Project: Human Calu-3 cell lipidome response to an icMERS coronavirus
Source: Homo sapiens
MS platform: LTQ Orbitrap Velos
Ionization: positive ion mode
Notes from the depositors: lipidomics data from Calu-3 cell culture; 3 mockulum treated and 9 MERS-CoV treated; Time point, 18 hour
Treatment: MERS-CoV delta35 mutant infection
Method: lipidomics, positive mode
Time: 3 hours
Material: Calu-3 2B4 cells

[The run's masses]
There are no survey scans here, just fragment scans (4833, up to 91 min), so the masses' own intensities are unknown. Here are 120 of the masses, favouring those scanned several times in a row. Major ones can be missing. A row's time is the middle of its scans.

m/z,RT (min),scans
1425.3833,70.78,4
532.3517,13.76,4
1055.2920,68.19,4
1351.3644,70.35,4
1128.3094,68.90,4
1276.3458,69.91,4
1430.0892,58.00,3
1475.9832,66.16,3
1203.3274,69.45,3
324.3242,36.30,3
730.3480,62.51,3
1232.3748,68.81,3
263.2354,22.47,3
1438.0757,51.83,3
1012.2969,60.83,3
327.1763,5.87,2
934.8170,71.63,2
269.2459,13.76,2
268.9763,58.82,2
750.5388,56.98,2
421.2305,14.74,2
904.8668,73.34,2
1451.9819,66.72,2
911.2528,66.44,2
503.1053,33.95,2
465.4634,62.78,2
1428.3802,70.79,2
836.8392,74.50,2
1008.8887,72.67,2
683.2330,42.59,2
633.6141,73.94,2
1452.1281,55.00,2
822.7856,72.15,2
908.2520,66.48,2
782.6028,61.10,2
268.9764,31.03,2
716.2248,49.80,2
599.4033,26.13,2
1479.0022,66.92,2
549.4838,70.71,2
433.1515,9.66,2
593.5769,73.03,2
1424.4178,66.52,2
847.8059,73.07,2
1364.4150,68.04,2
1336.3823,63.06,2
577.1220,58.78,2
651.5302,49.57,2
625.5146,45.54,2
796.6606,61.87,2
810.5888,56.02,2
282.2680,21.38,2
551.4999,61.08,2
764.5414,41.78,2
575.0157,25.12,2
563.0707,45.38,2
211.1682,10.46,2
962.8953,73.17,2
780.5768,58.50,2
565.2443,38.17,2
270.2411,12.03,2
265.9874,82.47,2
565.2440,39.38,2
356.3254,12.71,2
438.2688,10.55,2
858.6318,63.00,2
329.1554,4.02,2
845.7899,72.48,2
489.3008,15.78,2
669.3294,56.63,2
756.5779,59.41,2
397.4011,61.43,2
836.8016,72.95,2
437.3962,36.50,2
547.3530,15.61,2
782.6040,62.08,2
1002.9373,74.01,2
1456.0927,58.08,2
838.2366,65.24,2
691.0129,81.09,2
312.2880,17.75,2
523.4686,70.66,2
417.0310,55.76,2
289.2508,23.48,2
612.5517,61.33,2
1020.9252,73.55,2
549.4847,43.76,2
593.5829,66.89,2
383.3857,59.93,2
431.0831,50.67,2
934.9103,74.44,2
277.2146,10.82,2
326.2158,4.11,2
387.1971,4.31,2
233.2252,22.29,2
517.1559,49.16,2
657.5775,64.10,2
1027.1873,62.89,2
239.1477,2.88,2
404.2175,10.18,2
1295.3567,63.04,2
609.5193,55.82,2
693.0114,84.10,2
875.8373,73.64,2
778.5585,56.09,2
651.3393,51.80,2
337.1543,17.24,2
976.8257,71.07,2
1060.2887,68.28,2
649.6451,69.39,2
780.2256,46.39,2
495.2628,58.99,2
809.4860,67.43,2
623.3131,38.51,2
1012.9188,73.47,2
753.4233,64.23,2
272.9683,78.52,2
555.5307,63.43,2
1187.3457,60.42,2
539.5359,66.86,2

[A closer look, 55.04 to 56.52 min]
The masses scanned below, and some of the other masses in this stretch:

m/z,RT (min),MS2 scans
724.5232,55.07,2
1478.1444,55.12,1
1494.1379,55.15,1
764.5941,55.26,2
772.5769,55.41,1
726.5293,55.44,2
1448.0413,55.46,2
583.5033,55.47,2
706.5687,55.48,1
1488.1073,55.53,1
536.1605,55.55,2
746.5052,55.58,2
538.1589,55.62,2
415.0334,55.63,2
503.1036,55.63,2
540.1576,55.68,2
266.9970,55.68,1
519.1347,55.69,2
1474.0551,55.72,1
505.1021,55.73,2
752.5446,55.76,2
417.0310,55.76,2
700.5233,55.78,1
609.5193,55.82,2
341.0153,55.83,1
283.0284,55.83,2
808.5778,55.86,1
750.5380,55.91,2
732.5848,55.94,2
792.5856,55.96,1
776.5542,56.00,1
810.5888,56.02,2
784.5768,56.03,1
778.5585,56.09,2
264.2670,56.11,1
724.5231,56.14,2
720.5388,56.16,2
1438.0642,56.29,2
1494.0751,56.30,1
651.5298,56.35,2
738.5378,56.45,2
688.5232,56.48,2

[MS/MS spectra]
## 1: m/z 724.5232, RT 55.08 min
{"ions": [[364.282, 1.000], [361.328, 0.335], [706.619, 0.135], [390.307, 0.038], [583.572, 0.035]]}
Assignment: Best ion formula, uncertain: C41H75NO7P+. Likely class: Glycerophospholipids. This scan alone may not settle the call.
Peak assignments: 364.282: C22H38NO3+

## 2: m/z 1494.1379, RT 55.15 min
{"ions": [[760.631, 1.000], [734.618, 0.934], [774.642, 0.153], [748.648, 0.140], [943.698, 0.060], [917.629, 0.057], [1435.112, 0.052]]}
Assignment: Best ion formula, uncertain: C80H164N2NaO16P2+. This ion alone may not settle the call. Some main peaks are unassigned, so the spectrum may be mixed.

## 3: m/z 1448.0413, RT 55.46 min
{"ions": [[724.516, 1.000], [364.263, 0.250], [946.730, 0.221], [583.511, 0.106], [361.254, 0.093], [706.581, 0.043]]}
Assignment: Best ion formula, uncertain: C82H149N2O14P2+. This ion alone may not settle the call. Some main peaks are unassigned, so the spectrum may be mixed.

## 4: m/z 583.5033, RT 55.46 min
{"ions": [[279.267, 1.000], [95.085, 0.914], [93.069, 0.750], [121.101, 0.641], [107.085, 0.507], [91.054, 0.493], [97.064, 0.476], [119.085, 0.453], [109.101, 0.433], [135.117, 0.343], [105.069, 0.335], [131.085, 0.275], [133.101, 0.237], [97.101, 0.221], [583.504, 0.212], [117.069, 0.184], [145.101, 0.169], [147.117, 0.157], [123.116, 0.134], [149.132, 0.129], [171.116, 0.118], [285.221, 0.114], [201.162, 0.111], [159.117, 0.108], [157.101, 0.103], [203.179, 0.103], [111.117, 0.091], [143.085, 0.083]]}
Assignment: Best ion formula, uncertain: C39H67O3+.
Peak assignments: 583.504: C39H67O3+ (precursor); 285.221: C20H29O+; 279.267: C19H35O+; 203.179: C15H23+; 201.162: C15H21+; 171.116: C13H15+; 159.117: C12H15+; 157.101: C12H13+; 149.132: C11H17+; 147.117: C11H15+; 145.101: C11H13+; 143.085: C11H11+; 135.117: C10H15+; 133.101: C10H13+; 131.085: C10H11+; 123.116: C9H15+; 121.101: C9H13+; 119.085: C9H11+; 117.069: C9H9+; 111.117: C8H15+; 109.101: C8H13+; 107.085: C8H11+; 105.069: C8H9+; 97.101: C7H13+; 97.064: C6H9O+; 95.085: C7H11+; 93.069: C7H9+; 91.054: C7H7+

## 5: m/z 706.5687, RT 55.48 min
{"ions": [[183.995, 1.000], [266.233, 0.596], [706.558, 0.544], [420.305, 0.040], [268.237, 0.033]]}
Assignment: Best ion formula, uncertain: C39H81NO7P+. This scan alone may not settle the call.

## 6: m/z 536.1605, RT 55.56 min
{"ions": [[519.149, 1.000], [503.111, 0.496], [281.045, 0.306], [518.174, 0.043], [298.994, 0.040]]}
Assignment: Likely siloxane background ion. This scan alone may not settle the call.

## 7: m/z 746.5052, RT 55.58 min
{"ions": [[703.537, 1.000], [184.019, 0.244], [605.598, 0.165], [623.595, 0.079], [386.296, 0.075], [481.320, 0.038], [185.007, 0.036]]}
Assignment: Best ion formula, uncertain: C41H74NNaO7P+. This scan alone may not settle the call.

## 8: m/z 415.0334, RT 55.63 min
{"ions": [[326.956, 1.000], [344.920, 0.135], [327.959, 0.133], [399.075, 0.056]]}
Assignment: Likely inorganic or metal-containing ion.

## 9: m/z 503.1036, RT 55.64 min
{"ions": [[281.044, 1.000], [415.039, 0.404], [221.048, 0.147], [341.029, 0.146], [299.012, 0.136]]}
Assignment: Likely siloxane background ion. This scan alone may not settle the call.

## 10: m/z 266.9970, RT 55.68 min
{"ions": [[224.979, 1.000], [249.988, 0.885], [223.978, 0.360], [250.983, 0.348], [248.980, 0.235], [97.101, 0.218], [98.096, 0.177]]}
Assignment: Likely inorganic or metal-containing ion.

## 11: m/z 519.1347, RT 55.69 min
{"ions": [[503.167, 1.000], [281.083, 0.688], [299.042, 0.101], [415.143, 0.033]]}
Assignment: Likely siloxane background ion. This scan alone may not settle the call.

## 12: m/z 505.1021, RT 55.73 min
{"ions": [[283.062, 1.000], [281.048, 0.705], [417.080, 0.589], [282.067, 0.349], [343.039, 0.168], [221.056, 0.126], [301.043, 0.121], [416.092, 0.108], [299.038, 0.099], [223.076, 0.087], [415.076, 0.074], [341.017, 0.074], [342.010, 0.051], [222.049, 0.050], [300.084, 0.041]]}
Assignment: Likely siloxane background ion. This scan alone may not settle the call.

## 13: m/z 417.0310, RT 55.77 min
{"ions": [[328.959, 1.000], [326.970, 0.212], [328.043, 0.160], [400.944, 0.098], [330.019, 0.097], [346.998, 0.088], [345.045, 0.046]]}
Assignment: Likely inorganic or metal-containing ion. This scan alone may not settle the call.

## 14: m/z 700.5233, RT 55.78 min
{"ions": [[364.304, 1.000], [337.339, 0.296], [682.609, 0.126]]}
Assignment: Composition C39H75NO7P+; not identified further. This scan alone may not settle the call.

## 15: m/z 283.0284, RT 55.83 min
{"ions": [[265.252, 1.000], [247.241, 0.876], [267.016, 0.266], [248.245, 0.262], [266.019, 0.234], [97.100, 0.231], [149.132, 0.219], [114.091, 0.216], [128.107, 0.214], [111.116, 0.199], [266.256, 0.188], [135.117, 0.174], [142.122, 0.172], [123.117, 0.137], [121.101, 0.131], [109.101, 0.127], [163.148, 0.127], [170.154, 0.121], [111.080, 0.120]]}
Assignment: Not annotated.

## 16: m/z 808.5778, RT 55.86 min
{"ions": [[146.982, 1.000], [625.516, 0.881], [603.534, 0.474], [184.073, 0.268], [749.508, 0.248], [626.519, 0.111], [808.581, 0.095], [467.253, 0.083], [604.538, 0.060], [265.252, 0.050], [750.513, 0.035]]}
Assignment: Composition C44H84NNaO8P+; not identified further.
Peak assignments: 808.581: C44H84NNaO8P+ (precursor); 749.508: C41H75NaO8P+ loss of C3H9N; 603.534: C39H71O4+; 467.253: C23H41NaO6P+; 265.252: C18H33O+; 146.982: C2H5NaO4P+

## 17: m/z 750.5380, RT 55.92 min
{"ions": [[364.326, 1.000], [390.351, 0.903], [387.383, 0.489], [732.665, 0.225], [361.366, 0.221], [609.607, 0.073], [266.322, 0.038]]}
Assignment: Composition C43H77NO7P+; not identified further. This scan alone may not settle the call.

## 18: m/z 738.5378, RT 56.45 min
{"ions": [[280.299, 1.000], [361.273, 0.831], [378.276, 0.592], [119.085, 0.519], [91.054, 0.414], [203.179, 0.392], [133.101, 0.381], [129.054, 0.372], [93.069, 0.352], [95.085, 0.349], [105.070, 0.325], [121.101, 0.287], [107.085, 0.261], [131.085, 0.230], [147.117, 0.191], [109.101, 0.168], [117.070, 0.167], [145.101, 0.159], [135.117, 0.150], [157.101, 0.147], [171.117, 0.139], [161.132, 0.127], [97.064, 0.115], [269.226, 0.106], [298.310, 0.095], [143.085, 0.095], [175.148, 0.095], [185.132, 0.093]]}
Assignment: Composition C42H77NO7P+; not identified further. Likely class: Glycerophospholipids.
Peak assignments: 378.276: C19H41NO4P+; 361.273: C23H37O3+; 298.310: C19H40NO+; 280.299: C19H38N+; 269.226: C20H29+; 203.179: C15H23+; 185.132: C14H17+; 175.148: C13H19+; 171.117: C13H15+; 161.132: C12H17+; 157.101: C12H13+; 147.117: C11H15+; 145.101: C11H13+; 143.085: C11H11+; 135.117: C10H15+; 133.101: C10H13+; 131.085: C10H11+; 129.054: C6H9O3+; 121.101: C9H13+; 119.085: C9H11+; 117.070: C9H9+; 109.101: C8H13+; 107.085: C8H11+; 105.070: C8H9+; 97.064: C6H9O+; 95.085: C7H11+; 93.069: C7H9+; 91.054: C7H7+

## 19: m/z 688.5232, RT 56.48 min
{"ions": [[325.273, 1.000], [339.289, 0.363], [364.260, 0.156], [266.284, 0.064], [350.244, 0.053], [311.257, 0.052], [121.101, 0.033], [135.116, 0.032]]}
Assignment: Likely formula C38H74NO7P ([M+H]+, ion C38H75NO7P+). Likely class: Glycerophospholipids.
Peak assignments: 364.260: C18H39NO4P+; 350.244: C17H37NO4P+; 339.289: C21H39O3+; 325.273: C20H37O3+; 311.257: C19H35O3+; 266.284: C18H36N+

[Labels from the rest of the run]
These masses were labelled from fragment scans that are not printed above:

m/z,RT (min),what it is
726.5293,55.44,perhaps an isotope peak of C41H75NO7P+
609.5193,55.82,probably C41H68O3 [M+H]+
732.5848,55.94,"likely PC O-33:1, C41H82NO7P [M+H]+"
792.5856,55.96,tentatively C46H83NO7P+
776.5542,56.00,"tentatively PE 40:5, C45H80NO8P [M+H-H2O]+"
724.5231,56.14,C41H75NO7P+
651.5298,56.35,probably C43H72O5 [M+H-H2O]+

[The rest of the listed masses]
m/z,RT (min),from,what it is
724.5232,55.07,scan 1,tentatively C41H75NO7P+
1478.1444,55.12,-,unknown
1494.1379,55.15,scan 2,tentatively C80H164N2NaO16P2+ (the spectrum may be mixed)
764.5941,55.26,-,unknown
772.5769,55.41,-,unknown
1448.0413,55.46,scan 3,tentatively C82H149N2O14P2+ (the spectrum may be mixed)
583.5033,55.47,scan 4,tentatively C39H67O3+
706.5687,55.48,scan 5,tentatively C39H81NO7P+
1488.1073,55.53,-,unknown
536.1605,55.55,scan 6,probably a siloxane background ion
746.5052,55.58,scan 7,tentatively C41H74NNaO7P+
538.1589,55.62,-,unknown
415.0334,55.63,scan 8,probably an inorganic or metal-containing ion
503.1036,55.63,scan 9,probably a siloxane background ion
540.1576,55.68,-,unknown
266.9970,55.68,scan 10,probably an inorganic or metal-containing ion
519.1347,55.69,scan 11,probably a siloxane background ion
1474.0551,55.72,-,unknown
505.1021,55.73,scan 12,probably a siloxane background ion
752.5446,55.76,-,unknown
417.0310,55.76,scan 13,probably an inorganic or metal-containing ion
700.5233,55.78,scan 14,probably C39H75NO7P+
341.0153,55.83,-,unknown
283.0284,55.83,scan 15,unknown
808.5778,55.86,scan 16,C44H84NNaO8P+
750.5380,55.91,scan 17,probably C43H77NO7P+
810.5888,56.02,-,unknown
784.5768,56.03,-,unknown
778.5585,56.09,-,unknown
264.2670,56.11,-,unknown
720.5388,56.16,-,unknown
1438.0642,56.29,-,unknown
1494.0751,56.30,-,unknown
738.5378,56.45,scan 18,C42H77NO7P+
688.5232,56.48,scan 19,probably C38H74NO7P [M+H]+